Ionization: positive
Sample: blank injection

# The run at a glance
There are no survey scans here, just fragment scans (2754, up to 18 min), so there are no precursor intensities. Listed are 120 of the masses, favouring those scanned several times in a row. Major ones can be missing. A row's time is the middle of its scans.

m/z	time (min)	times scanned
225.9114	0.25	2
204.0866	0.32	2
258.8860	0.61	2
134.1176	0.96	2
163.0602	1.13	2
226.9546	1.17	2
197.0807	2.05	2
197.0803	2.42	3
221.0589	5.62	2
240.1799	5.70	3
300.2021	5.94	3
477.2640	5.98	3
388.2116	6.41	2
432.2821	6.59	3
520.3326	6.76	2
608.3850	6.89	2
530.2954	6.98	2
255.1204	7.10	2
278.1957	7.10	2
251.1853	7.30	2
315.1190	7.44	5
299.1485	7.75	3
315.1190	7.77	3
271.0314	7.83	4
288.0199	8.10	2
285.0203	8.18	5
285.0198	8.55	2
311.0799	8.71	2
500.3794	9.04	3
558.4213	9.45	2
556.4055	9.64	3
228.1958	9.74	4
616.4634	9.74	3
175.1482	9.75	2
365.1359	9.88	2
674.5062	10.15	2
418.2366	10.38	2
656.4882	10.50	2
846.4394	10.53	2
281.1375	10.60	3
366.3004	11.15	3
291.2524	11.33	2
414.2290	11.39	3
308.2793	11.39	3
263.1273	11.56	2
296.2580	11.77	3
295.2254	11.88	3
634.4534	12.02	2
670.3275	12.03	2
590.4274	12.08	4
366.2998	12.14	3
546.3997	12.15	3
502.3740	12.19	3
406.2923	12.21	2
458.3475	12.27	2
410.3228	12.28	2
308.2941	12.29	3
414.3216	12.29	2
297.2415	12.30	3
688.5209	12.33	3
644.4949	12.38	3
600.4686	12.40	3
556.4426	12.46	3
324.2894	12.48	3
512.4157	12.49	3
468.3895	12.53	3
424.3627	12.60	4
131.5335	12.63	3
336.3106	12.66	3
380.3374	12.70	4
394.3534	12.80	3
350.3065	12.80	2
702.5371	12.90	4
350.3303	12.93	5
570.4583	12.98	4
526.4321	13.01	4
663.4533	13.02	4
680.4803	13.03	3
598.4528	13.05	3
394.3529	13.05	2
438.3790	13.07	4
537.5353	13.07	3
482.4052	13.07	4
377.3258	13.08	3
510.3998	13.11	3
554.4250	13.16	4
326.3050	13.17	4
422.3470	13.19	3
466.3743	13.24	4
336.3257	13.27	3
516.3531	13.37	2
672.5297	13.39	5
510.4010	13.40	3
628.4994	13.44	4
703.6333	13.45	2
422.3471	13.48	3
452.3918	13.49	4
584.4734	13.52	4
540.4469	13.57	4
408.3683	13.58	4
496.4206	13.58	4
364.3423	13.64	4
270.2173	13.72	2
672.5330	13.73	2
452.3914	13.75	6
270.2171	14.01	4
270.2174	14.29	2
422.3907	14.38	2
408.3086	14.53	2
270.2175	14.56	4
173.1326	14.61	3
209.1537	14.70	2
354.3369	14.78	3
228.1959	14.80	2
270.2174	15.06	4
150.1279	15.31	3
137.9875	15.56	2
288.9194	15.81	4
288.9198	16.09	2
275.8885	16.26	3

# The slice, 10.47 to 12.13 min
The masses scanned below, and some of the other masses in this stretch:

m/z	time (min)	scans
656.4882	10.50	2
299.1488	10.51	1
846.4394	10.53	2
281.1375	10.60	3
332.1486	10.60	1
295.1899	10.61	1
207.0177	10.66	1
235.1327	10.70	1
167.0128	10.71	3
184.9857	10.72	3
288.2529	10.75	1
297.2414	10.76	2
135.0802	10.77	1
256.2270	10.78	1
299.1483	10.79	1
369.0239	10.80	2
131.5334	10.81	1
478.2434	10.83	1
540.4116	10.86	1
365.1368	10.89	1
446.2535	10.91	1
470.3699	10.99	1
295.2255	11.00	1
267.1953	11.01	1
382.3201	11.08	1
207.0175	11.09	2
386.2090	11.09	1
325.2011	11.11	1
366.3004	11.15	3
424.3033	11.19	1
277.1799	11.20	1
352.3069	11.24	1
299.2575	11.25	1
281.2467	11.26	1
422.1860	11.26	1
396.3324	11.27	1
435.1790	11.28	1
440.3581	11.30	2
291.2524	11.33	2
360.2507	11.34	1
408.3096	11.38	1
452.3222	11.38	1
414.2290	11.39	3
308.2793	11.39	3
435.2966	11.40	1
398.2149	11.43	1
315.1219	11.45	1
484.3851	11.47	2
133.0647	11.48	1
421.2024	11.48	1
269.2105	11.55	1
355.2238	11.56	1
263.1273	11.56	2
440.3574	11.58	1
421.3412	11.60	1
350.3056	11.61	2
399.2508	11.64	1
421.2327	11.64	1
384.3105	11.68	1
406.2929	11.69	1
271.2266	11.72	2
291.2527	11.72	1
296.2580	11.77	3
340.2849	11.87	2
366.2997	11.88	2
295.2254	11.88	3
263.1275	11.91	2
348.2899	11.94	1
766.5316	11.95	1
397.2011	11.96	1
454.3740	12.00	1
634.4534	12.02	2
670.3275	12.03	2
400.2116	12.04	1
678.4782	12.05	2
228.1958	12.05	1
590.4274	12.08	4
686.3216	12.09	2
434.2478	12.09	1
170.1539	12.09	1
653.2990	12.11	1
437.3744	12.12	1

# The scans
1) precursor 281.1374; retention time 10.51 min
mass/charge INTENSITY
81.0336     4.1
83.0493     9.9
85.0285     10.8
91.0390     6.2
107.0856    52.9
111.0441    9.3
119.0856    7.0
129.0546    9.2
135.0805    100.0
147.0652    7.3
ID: The ion is C15H21O5+.
Possible structures for C15H22O6 [M+H-H2O]+ (probability): Cc1ccc(C2OC(CO)C(O)C(C(O)CO)O2)cc1C, p=0.09 | Cc1ccc(C2OCC(O)C(C(O)C(O)CO)O2)c(C)c1, p=0.05 | other, p=0.86
Peak assignments: m/z 81.0336 C5H5O+ | m/z 83.0493 C5H7O+ | m/z 85.0285 C4H5O2+ | m/z 91.0390 C3H7O3+ | m/z 107.0856 C8H11+ | m/z 111.0441 C6H7O2+ | m/z 119.0856 C9H11+ | m/z 129.0546 C6H9O3+ | m/z 135.0805 C9H11O+ | m/z 147.0652 C6H11O4+

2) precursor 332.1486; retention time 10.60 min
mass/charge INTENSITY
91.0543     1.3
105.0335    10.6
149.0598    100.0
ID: Likely Diethylene glycol dibenzoate, O=C(OCCOCCOC(=O)c1ccccc1)c1ccccc1 or a close isomer (C18H18O5, [M+NH4]+). Likely class: Benzene and substituted derivatives.
Possible structures for C18H18O5 [M+NH4]+ (probability): Diethylene glycol dibenzoate, O=C(OCCOCCOC(=O)c1ccccc1)c1ccccc1, p=0.46 | other, p=0.54
Peak assignments: m/z 105.0335 C7H5O+ | m/z 149.0598 C9H9O2+

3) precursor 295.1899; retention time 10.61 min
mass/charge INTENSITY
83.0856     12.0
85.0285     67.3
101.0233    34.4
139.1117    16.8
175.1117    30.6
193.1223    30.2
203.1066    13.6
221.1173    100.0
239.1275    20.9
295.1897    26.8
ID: Likely formula C17H26O4 ([M+H]+, ion C17H27O4+).
Peak assignments: m/z 83.0856 C6H11+ | m/z 85.0285 C4H5O2+ | m/z 101.0233 C4H5O3+ | m/z 139.1117 C9H15O+ | m/z 175.1117 C12H15O+ | m/z 193.1223 C12H17O2+ | m/z 221.1173 C13H17O3+ (loss of C4H10O) | m/z 239.1275 C13H19O4+ (loss of C4H8) | m/z 295.1897 C17H27O4+ (precursor)

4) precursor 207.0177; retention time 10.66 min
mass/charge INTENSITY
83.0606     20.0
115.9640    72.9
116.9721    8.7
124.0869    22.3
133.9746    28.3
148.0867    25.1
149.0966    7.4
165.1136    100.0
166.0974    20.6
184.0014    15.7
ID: No confident match or formula.

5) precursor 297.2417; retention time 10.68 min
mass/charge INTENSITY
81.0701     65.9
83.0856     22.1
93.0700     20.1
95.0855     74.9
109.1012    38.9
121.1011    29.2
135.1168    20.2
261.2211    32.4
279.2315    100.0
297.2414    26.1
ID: The ion is C18H33O3+.
Peak assignments: m/z 81.0701 C6H9+ | m/z 83.0856 C6H11+ | m/z 93.0700 C7H9+ | m/z 95.0855 C7H11+ | m/z 109.1012 C8H13+ | m/z 121.1011 C9H13+ | m/z 135.1168 C10H15+ | m/z 261.2211 C18H29O+ (loss of 2 H2O) | m/z 279.2315 C18H31O2+ (loss of H2O) | m/z 297.2414 C18H33O3+ (precursor)

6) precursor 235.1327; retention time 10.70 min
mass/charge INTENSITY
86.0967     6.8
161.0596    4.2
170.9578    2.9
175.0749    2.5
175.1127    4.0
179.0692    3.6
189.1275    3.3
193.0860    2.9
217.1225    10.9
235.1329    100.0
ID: Losses from the precursor: H2O to 217.1225, CH2O2 to 189.1275, C4H8 to 179.0692, C2H4O2 to 175.1127.

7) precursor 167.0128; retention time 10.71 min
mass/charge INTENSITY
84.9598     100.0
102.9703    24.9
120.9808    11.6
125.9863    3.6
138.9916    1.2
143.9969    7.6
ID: Likely inorganic or metal-containing ion.

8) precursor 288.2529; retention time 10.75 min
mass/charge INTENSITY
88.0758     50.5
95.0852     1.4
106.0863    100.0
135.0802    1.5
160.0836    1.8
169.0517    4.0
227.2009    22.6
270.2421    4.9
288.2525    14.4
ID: Lauryl diethanolamide, CCCCCCCCCCCC(=O)N(CCO)CCO or a close isomer (C16H33NO3, [M+H]+). Likely class: Fatty Acyls.
Possible structures for C16H33NO3 [M+H]+ (probability): Lauryl diethanolamide, CCCCCCCCCCCC(=O)N(CCO)CCO, p=0.16 | other, p=0.84
Peak assignments: m/z 88.0758 C4H10NO+ | m/z 106.0863 C4H12NO2+ | m/z 227.2009 C14H27O2+ (loss of C2H7NO) | m/z 270.2421 C16H32NO2+ (loss of H2O) | m/z 288.2525 C16H34NO3+ (precursor)

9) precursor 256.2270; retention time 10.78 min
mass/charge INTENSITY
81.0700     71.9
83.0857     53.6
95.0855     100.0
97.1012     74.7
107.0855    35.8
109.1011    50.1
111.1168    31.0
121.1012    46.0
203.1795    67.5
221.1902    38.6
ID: The ion is C15H30NO2+.
Peak assignments: m/z 81.0700 C6H9+ | m/z 83.0857 C6H11+ | m/z 95.0855 C7H11+ | m/z 97.1012 C7H13+ | m/z 107.0855 C8H11+ | m/z 109.1011 C8H13+ | m/z 111.1168 C8H15+ | m/z 121.1012 C9H13+ | m/z 203.1795 C15H23+ (loss of 2 H2O + NH3) | m/z 221.1902 C15H25O+ (loss of H2O + NH3)

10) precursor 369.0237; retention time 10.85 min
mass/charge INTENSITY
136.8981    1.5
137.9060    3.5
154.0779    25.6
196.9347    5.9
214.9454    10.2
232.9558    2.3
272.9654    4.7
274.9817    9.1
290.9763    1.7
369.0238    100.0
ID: Likely inorganic or metal-containing ion.

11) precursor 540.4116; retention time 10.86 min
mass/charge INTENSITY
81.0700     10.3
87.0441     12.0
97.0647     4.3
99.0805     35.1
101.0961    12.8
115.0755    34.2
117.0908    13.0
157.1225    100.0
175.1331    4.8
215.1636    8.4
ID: Likely formula C27H54O9 ([M+NH4]+, ion C27H58NO9+). Likely class: Organooxygen compounds.
Possible structures for C27H54O9 [M+NH4]+ (probability): C=CCOCC(C)OCC(C)OCC(C)OCC(C)OCC(C)OCC(C)OCC(C)OCC(C)O (in silico), p=0.20 | other, p=0.80
Peak assignments: m/z 81.0700 C6H9+ | m/z 87.0441 C4H7O2+ | m/z 97.0647 C6H9O+ | m/z 99.0805 C6H11O+ | m/z 101.0961 C6H13O+ | m/z 115.0755 C6H11O2+ | m/z 117.0908 C6H13O2+ | m/z 157.1225 C9H17O2+ | m/z 175.1331 C9H19O3+ | m/z 215.1636 C12H23O3+

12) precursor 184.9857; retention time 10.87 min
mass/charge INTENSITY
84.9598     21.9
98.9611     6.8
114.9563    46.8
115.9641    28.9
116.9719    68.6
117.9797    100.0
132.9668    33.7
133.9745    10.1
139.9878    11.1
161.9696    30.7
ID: Likely inorganic or metal-containing ion.

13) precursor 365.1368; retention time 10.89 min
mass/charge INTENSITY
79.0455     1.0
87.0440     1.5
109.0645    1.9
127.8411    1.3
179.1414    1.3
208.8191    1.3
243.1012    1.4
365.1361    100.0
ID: Ion formula probably C20H22NaO5+. This ion alone may not settle the call.

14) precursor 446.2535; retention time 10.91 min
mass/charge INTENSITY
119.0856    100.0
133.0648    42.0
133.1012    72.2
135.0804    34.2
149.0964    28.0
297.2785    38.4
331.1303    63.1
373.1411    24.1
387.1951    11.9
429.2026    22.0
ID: Likely formula C25H32O6 ([M+NH4]+, ion C25H36NO6+).
Possible structures for C25H32O6 [M+NH4]+ (probability): Cc1ccc(C2OC3COC(c4ccc(C(C)C)cc4)OC3C(C(O)CO)O2)cc1C, p=0.11 | Cc1ccc(C2OCC3OC(c4ccc(C(C)C)cc4)OC(C(O)CO)C3O2)cc1C, p=0.04 | other, p=0.85
Peak assignments: m/z 119.0856 C9H11+ | m/z 133.0648 C9H9O+ | m/z 133.1012 C10H13+ | m/z 135.0804 C9H11O+ | m/z 149.0964 C10H13O+

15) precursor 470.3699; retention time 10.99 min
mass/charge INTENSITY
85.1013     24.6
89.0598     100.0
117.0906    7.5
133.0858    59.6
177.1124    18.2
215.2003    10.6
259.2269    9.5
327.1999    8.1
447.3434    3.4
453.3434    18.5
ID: [M+NH4]+ of C23H48O8; best candidate, uncertain: CCCCCCCCCOCCOCCOCCOCCOCCOCCOCCO. Likely class: Organooxygen compounds.
Possible structures for C23H48O8 [M+NH4]+ (probability): CCCCCCCCCOCCOCCOCCOCCOCCOCCOCCO, p=0.62 | other, p=0.38
Peak assignments: m/z 85.1013 C6H13+ | m/z 89.0598 C4H9O2+ | m/z 117.0906 C6H13O2+ | m/z 133.0858 C6H13O3+ | m/z 177.1124 C8H17O4+ | m/z 215.2003 C13H27O2+ | m/z 327.1999 C14H31O8+ | m/z 453.3434 C23H49O8+ (loss of NH3)

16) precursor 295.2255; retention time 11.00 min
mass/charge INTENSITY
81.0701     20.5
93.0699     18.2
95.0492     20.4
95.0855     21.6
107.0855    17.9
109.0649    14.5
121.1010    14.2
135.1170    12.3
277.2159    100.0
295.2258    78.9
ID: The ion is C18H31O3+.
Peak assignments: m/z 81.0701 C6H9+ | m/z 93.0699 C7H9+ | m/z 95.0492 C6H7O+ | m/z 95.0855 C7H11+ | m/z 107.0855 C8H11+ | m/z 109.0649 C7H9O+ | m/z 121.1010 C9H13+ | m/z 135.1170 C10H15+ | m/z 277.2159 C18H29O2+ (loss of H2O) | m/z 295.2258 C18H31O3+ (precursor)

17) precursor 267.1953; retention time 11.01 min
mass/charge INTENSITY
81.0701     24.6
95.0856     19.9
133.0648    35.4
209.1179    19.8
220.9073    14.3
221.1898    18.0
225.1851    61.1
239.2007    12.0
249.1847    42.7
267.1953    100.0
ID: The ion is C16H27O3+.
Peak assignments: m/z 81.0701 C6H9+ | m/z 95.0856 C7H11+ | m/z 133.0648 C9H9O+ | m/z 209.1179 C12H17O3+ (loss of C4H10) | m/z 221.1898 C15H25O+ (loss of CH2O2) | m/z 225.1851 C14H25O2+ (loss of C2H2O) | m/z 239.2007 C15H27O2+ (loss of CO) | m/z 249.1847 C16H25O2+ (loss of H2O) | m/z 267.1953 C16H27O3+ (precursor)

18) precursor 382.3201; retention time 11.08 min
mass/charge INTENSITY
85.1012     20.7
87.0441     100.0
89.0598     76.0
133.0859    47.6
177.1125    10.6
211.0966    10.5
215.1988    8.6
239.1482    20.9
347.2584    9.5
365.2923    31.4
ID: Losses from the precursor: NH3 to 365.2923.

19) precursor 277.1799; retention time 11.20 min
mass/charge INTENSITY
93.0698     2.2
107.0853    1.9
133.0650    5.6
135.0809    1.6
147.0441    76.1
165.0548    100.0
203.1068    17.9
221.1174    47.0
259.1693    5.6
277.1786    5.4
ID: The ion is C17H25O3+. Likely class: Cinnamic acids and derivatives.
Peak assignments: m/z 133.0650 C9H9O+ | m/z 147.0441 C9H7O2+ | m/z 165.0548 C9H9O3+ | m/z 203.1068 C13H15O2+ (loss of C4H10O) | m/z 221.1174 C13H17O3+ (loss of C4H8) | m/z 259.1693 C17H23O2+ (loss of H2O) | m/z 277.1786 C17H25O3+ (precursor)

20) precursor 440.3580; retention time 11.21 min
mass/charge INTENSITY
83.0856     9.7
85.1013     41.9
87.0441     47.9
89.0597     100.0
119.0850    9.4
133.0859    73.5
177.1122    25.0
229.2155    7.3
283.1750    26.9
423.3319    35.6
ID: Likely formula C22H46O7 ([M+NH4]+, ion C22H50NO7+). Likely class: Organooxygen compounds.
Possible structures for C22H46O7 [M+NH4]+ (probability): CCCCCCCCCCOCCOCCOCCOCCOCCOCCO, p=0.47 | CC(C)CCCCCCCOCCOCCOCCOCCOCCOCCO, p=0.04 | other, p=0.49
Peak assignments: m/z 83.0856 C6H11+ | m/z 85.1013 C6H13+ | m/z 87.0441 C4H7O2+ | m/z 89.0597 C4H9O2+ | m/z 119.0850 C9H11+ | m/z 133.0859 C6H13O3+ | m/z 177.1122 C8H17O4+ | m/z 229.2155 C14H29O2+ | m/z 283.1750 C12H27O7+ | m/z 423.3319 C22H47O7+ (loss of NH3)

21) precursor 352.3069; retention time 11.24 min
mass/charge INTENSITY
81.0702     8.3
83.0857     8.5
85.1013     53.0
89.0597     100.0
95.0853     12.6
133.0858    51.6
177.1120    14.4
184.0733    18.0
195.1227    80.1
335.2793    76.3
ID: Likely formula C18H38O5 ([M+NH4]+, ion C18H42NO5+). Likely class: Organooxygen compounds.
Possible structures for C18H38O5 [M+NH4]+ (probability): 2-[2-[2-(2-decoxyethoxy)ethoxy]ethoxy]ethanol, CCCCCCCCCCOCCOCCOCCOCCO, p=0.37 | 2-[2-[2-[2-(8-methylnonoxy)ethoxy]ethoxy]ethoxy]ethanol, CC(C)CCCCCCCOCCOCCOCCOCCO, p=0.05 | other, p=0.58
Peak assignments: m/z 81.0702 C6H9+ | m/z 83.0857 C6H11+ | m/z 85.1013 C6H13+ | m/z 95.0853 C7H11+ | m/z 195.1227 C8H19O5+ | m/z 335.2793 C18H39O5+ (loss of NH3)

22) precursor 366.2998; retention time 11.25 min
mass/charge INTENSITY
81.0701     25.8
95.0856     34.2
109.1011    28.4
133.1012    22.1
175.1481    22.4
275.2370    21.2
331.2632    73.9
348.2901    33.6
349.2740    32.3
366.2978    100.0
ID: The ion is C22H40NO3+.
Peak assignments: m/z 81.0701 C6H9+ | m/z 95.0856 C7H11+ | m/z 109.1011 C8H13+ | m/z 133.1012 C10H13+ | m/z 175.1481 C13H19+ | m/z 275.2370 C19H31O+ (loss of C3H9NO2) | m/z 331.2632 C22H35O2+ (loss of H2O + NH3) | m/z 348.2901 C22H38NO2+ (loss of H2O) | m/z 349.2740 C22H37O3+ (loss of NH3) | m/z 366.2978 C22H40NO3+ (precursor)

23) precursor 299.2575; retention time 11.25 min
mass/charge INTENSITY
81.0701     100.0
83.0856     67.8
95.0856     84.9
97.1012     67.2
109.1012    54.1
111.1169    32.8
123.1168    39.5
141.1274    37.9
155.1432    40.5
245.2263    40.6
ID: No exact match. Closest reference: FA 18:2 ([M+H]+ 281.2475), shifted by +18.0106 (+H2O). 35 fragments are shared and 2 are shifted. That gives C18H35O3+. Likely change: water added: a hydrated form, or a less dehydrated ion of the same compound. The scaffold is a hypothesis.
Peak assignments: m/z 81.0701 C6H9+ | m/z 83.0856 C6H11+ | m/z 95.0856 C7H11+ | m/z 97.1012 C7H13+ | m/z 109.1012 C8H13+ | m/z 111.1169 C8H15+ | m/z 123.1168 C9H15+ | m/z 141.1274 C9H17O+ | m/z 155.1432 C10H19O+ | m/z 245.2263 C18H29+ (loss of 3 H2O)

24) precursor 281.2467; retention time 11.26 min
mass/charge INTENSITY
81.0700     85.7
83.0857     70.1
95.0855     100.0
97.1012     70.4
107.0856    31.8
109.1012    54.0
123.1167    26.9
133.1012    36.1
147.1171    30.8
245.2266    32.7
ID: The ion is C18H33O2+. Likely class: Fatty Acyls.
Peak assignments: m/z 81.0700 C6H9+ | m/z 83.0857 C6H11+ | m/z 95.0855 C7H11+ | m/z 97.1012 C7H13+ | m/z 107.0856 C8H11+ | m/z 109.1012 C8H13+ | m/z 123.1167 C9H15+ | m/z 133.1012 C10H13+ | m/z 147.1171 C11H15+ | m/z 245.2266 C18H29+ (loss of 2 H2O)

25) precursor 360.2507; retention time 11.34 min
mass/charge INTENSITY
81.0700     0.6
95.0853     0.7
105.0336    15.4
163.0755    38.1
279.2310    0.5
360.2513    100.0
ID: The ion is C20H35NNaO3+. This ion alone may not settle the call.
Peak assignments: m/z 105.0336 C7H5O+ | m/z 163.0755 C10H11O2+ | m/z 360.2513 C20H35NNaO3+ (precursor)

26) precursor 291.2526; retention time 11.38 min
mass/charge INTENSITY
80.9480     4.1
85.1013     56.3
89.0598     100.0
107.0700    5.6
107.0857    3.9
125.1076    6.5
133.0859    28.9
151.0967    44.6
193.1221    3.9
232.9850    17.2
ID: Likely formula C16H34O4 ([M+H]+, ion C16H35O4+). Likely class: Organooxygen compounds.
Peak assignments: m/z 85.1013 C6H13+ | m/z 107.0700 C4H11O3+ | m/z 151.0967 C6H15O4+

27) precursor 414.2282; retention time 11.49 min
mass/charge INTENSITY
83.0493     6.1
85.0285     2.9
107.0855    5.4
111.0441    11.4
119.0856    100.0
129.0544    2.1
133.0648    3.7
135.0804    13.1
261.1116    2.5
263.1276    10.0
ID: The ion is C24H32NO5+.
Peak assignments: m/z 83.0493 C5H7O+ | m/z 107.0855 C8H11+ | m/z 111.0441 C6H7O2+ | m/z 119.0856 C9H11+ | m/z 135.0804 C9H11O+ | m/z 263.1276 C15H19O4+

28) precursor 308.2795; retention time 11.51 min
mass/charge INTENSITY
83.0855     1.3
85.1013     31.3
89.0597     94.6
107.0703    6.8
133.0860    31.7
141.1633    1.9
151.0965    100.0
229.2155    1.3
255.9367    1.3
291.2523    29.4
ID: Elutes with scan 26, and the two masses fit one molecule, C16H34O4, as [M+H]+ there and [M+NH4]+ here. [M+NH4]+ of C16H34O4; a weak lead is 2-[2-(2-decoxyethoxy)ethoxy]ethanol, CCCCCCCCCCOCCOCCOCCO or something close to it. Likely class: Organooxygen compounds.
Peak assignments: m/z 85.1013 C6H13+ | m/z 107.0703 C4H11O3+ | m/z 151.0965 C6H15O4+ | m/z 291.2523 C16H35O4+ (loss of NH3)

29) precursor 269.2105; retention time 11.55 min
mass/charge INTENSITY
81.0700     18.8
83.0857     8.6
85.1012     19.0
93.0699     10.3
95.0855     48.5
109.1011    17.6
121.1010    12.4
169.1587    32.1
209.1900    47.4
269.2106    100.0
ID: The ion is C16H29O3+.
Peak assignments: m/z 81.0700 C6H9+ | m/z 83.0857 C6H11+ | m/z 85.1012 C6H13+ | m/z 93.0699 C7H9+ | m/z 95.0855 C7H11+ | m/z 109.1011 C8H13+ | m/z 121.1010 C9H13+ | m/z 169.1587 C11H21O+ | m/z 209.1900 C14H25O+ (loss of C2H4O2) | m/z 269.2106 C16H29O3+ (precursor)

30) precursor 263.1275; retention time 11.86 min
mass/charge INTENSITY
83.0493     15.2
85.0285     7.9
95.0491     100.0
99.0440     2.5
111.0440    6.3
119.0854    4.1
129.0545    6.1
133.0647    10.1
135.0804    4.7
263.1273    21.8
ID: The ion is C15H19O4+.
Peak assignments: m/z 83.0493 C5H7O+ | m/z 85.0285 C4H5O2+ | m/z 95.0491 C6H7O+ | m/z 111.0440 C6H7O2+ | m/z 119.0854 C9H11+ | m/z 129.0545 C6H9O3+ | m/z 133.0647 C9H9O+ | m/z 135.0804 C9H11O+ | m/z 263.1273 C15H19O4+ (precursor)

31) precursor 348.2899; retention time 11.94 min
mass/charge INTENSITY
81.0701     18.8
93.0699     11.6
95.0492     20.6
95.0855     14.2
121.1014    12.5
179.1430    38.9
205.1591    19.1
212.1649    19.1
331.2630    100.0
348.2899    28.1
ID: The ion is C22H38NO2+.
Peak assignments: m/z 81.0701 C6H9+ | m/z 93.0699 C7H9+ | m/z 95.0492 C6H7O+ | m/z 95.0855 C7H11+ | m/z 121.1014 C9H13+ | m/z 179.1430 C12H19O+ | m/z 205.1591 C14H21O+ | m/z 212.1649 C12H22NO2+ | m/z 331.2630 C22H35O2+ (loss of NH3) | m/z 348.2899 C22H38NO2+ (precursor)

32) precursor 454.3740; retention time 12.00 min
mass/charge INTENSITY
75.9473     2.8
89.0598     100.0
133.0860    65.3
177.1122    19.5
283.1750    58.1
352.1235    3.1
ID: Likely formula C23H48O7 ([M+NH4]+, ion C23H52NO7+). Likely class: Organooxygen compounds.
Possible structures for C23H48O7 [M+NH4]+ (probability): CCCCCCCCCCCOCCOCCOCCOCCOCCOCCO, p=0.13 | CCCCCCCCCC(C)OCCOCCOCCOCCOCCOCCO (in silico), p=0.11 | CCCCCCC(CCCC)OCCOCCOCCOCCOCCOCCO, p=0.03 | CCCCCCCCC(CC)OCCOCCOCCOCCOCCOCCO (in silico), p=0.03 | other, p=0.70
Peak assignments: m/z 89.0598 C4H9O2+ | m/z 133.0860 C6H13O3+ | m/z 177.1122 C8H17O4+ | m/z 283.1750 C12H27O7+

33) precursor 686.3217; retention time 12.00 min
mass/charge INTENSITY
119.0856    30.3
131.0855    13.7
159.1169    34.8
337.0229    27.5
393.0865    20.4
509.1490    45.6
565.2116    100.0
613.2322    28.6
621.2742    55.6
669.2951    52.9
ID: Precursor ion composition C35H41FN9O5+; no structure assigned.
Peak assignments: m/z 119.0856 C9H11+ | m/z 131.0855 C10H11+ | m/z 159.1169 C12H15+ | m/z 509.1490 C30H22FN2O5+ | m/z 613.2322 C31H30FN8O5+ (loss of C4H11N) | m/z 621.2742 C34H34FN8O3+ | m/z 669.2951 C35H38FN8O5+ (loss of NH3)

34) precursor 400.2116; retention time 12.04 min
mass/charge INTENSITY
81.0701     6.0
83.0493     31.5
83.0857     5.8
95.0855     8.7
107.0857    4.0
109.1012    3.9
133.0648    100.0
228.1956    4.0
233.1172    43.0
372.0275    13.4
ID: Likely formula C23H26O5 ([M+NH4]+, ion C23H30NO5+). Likely class: Benzene and substituted derivatives.
Peak assignments: m/z 81.0701 C6H9+ | m/z 83.0493 C5H7O+ | m/z 83.0857 C6H11+ | m/z 95.0855 C7H11+ | m/z 107.0857 C8H11+ | m/z 133.0648 C9H9O+ | m/z 233.1172 C14H17O3+

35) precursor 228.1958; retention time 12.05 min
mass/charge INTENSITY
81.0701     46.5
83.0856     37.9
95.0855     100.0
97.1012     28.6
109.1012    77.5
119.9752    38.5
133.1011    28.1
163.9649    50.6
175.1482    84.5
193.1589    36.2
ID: The ion is C13H26NO2+.
Peak assignments: m/z 81.0701 C6H9+ | m/z 83.0856 C6H11+ | m/z 95.0855 C7H11+ | m/z 97.1012 C7H13+ | m/z 109.1012 C8H13+ | m/z 133.1011 C10H13+ | m/z 175.1482 C13H19+ (loss of 2 H2O + NH3) | m/z 193.1589 C13H21O+ (loss of H2O + NH3)

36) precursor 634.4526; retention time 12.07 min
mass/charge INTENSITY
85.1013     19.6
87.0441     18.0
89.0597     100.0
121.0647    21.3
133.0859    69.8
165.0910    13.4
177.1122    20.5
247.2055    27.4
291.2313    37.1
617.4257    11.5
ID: Level 2: Nonoxynol-9 | C33H60O10 | [M+NH4]+ | C(COCCOCCOCCOCCOCCO)OCCOCCOCCOc1ccc(CCCCCCCCC)cc1 Isomers are not excluded. Class: Benzenoids > Phenol ethers.
Peak assignments: m/z 85.1013 C6H13+ (*CCCCCC) | m/z 87.0441 C4H7O2+ | m/z 89.0597 C4H9O2+ (*CCOCCO) | m/z 121.0647 C8H9O+ | m/z 133.0859 C6H13O3+ (*CCOCCOCCO) | m/z 165.0910 C10H13O2+ | m/z 177.1122 C8H17O4+ (*CCOCCOCCOCCO) | m/z 247.2055 C17H27O+ (*CCOc1ccc(CCCCCCCCC)cc1) | m/z 291.2313 C19H31O2+ (*CCOCCOc1ccc(CCCCCCCCC)cc1) | m/z 617.4257 C33H61O10+ (loss of NH3)

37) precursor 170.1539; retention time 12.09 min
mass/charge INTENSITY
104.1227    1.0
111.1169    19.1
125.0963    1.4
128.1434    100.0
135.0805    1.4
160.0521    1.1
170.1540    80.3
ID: The ion is C10H20NO+.
Peak assignments: m/z 111.1169 C8H15+ (loss of C2H5NO) | m/z 128.1434 C8H18N+ (loss of C2H2O) | m/z 170.1540 C10H20NO+ (precursor)

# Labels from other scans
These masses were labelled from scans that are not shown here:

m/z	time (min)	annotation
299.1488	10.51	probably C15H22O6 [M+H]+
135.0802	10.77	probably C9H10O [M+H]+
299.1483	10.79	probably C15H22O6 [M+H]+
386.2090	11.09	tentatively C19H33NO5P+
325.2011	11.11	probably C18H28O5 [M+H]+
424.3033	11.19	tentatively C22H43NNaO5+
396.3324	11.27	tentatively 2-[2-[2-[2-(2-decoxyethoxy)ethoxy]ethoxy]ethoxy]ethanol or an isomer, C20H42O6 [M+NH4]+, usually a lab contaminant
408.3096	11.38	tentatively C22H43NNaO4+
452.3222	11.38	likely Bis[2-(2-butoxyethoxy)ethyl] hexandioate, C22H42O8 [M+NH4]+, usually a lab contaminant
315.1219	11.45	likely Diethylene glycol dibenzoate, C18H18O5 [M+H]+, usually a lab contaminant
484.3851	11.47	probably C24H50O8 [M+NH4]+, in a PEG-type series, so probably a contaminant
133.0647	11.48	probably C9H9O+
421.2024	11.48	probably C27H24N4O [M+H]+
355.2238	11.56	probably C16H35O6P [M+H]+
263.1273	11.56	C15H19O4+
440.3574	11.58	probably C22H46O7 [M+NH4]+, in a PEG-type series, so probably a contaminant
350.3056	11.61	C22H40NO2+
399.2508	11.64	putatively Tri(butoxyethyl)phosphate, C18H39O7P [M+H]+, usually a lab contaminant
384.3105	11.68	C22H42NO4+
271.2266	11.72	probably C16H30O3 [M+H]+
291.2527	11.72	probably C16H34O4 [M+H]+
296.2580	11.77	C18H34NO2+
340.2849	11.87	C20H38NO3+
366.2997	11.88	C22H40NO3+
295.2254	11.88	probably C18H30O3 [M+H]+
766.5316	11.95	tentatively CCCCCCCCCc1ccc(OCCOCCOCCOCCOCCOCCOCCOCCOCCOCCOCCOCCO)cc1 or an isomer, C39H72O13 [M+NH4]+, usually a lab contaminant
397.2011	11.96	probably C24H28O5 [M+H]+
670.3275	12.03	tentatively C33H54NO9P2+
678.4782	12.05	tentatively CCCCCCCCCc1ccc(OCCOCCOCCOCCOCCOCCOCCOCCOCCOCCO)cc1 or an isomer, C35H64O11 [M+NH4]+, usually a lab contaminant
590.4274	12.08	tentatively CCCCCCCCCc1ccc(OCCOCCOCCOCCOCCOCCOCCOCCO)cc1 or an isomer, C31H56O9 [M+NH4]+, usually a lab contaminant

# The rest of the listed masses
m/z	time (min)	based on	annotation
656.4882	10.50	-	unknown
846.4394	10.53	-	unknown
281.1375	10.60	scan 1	C15H21O5+
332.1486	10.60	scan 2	likely Diethylene glycol dibenzoate or an isomer, C18H18O5 [M+NH4]+, usually a lab contaminant
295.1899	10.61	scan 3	probably C17H26O4 [M+H]+
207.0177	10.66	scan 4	unknown
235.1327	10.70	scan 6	unknown
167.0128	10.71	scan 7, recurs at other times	probably an inorganic or metal-containing ion (perhaps background, or a peak's tail)
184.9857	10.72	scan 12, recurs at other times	probably an inorganic or metal-containing ion (perhaps background, or a peak's tail)
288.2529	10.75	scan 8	Lauryl diethanolamide or an isomer, C16H33NO3 [M+H]+, usually a lab contaminant
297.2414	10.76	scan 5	C18H33O3+
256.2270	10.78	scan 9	C15H30NO2+
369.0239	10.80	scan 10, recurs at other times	probably an inorganic or metal-containing ion (perhaps background, or a peak's tail)
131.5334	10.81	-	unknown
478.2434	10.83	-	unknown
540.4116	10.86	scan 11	probably C27H54O9 [M+NH4]+
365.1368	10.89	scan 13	tentatively C20H22NaO5+
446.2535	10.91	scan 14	probably C25H32O6 [M+NH4]+
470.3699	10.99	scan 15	tentatively CCCCCCCCCOCCOCCOCCOCCOCCOCCOCCO, C23H48O8 [M+NH4]+, usually a lab contaminant
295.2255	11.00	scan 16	C18H31O3+
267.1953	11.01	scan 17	C16H27O3+
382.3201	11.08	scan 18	unknown
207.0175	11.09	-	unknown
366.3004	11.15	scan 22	C22H40NO3+
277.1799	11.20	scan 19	C17H25O3+
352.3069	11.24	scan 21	probably C18H38O5 [M+NH4]+, in a PEG-type series, so probably a contaminant
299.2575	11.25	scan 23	C18H35O3+
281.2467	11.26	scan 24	C18H33O2+
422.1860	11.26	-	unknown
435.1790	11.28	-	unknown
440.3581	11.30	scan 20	probably C22H46O7 [M+NH4]+, in a PEG-type series, so probably a contaminant
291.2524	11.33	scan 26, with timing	probably [M+H]+ of the molecule that gives 308.2793 (tentatively 2-[2-(2-decoxyethoxy)ethoxy]ethanol or an isomer), usually a lab contaminant
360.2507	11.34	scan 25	probably C20H35NNaO3+
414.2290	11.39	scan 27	C24H32NO5+
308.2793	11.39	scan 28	tentatively 2-[2-(2-decoxyethoxy)ethoxy]ethanol or an isomer, C16H34O4 [M+NH4]+, usually a lab contaminant
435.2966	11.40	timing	probably [M+H]+ of the molecule that gives 452.3222 (likely Bis[2-(2-butoxyethoxy)ethyl] hexandioate), usually a lab contaminant
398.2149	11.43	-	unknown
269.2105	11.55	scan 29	C16H29O3+
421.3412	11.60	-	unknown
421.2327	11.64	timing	probably [M+Na]+ of the molecule that gives 399.2508 (putatively Tri(butoxyethyl)phosphate), usually a lab contaminant
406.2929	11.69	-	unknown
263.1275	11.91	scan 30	C15H19O4+
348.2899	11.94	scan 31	C22H38NO2+
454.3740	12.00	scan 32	probably C23H48O7 [M+NH4]+
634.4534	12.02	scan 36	putatively Nonoxynol-9, C33H60O10 [M+NH4]+, usually a lab contaminant
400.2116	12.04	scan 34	probably C23H26O5 [M+NH4]+
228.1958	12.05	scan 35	C13H26NO2+
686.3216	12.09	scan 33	C35H41FN9O5+
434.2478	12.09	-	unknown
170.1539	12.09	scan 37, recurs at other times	C10H20NO+ (perhaps background, or a peak's tail)
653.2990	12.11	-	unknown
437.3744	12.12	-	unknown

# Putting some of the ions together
- At 11.38 min, 2 masses probably come from one molecule, likely Bis[2-(2-butoxyethoxy)ethyl] hexandioate (C22H42O8), usually a lab contaminant: 452.3222 [M+NH4]+ and 435.2966 [M+H]+.
- At 11.39 min, 2 masses probably come from one molecule, tentatively 2-[2-(2-decoxyethoxy)ethoxy]ethanol or an isomer (C16H34O4), usually a lab contaminant: 308.2793 [M+NH4]+ and 291.2524 [M+H]+.
- At 11.64 min, 2 masses probably come from one molecule, putatively Tri(butoxyethyl)phosphate (C18H39O7P), usually a lab contaminant: 399.2508 [M+H]+ and 421.2327 [M+Na]+.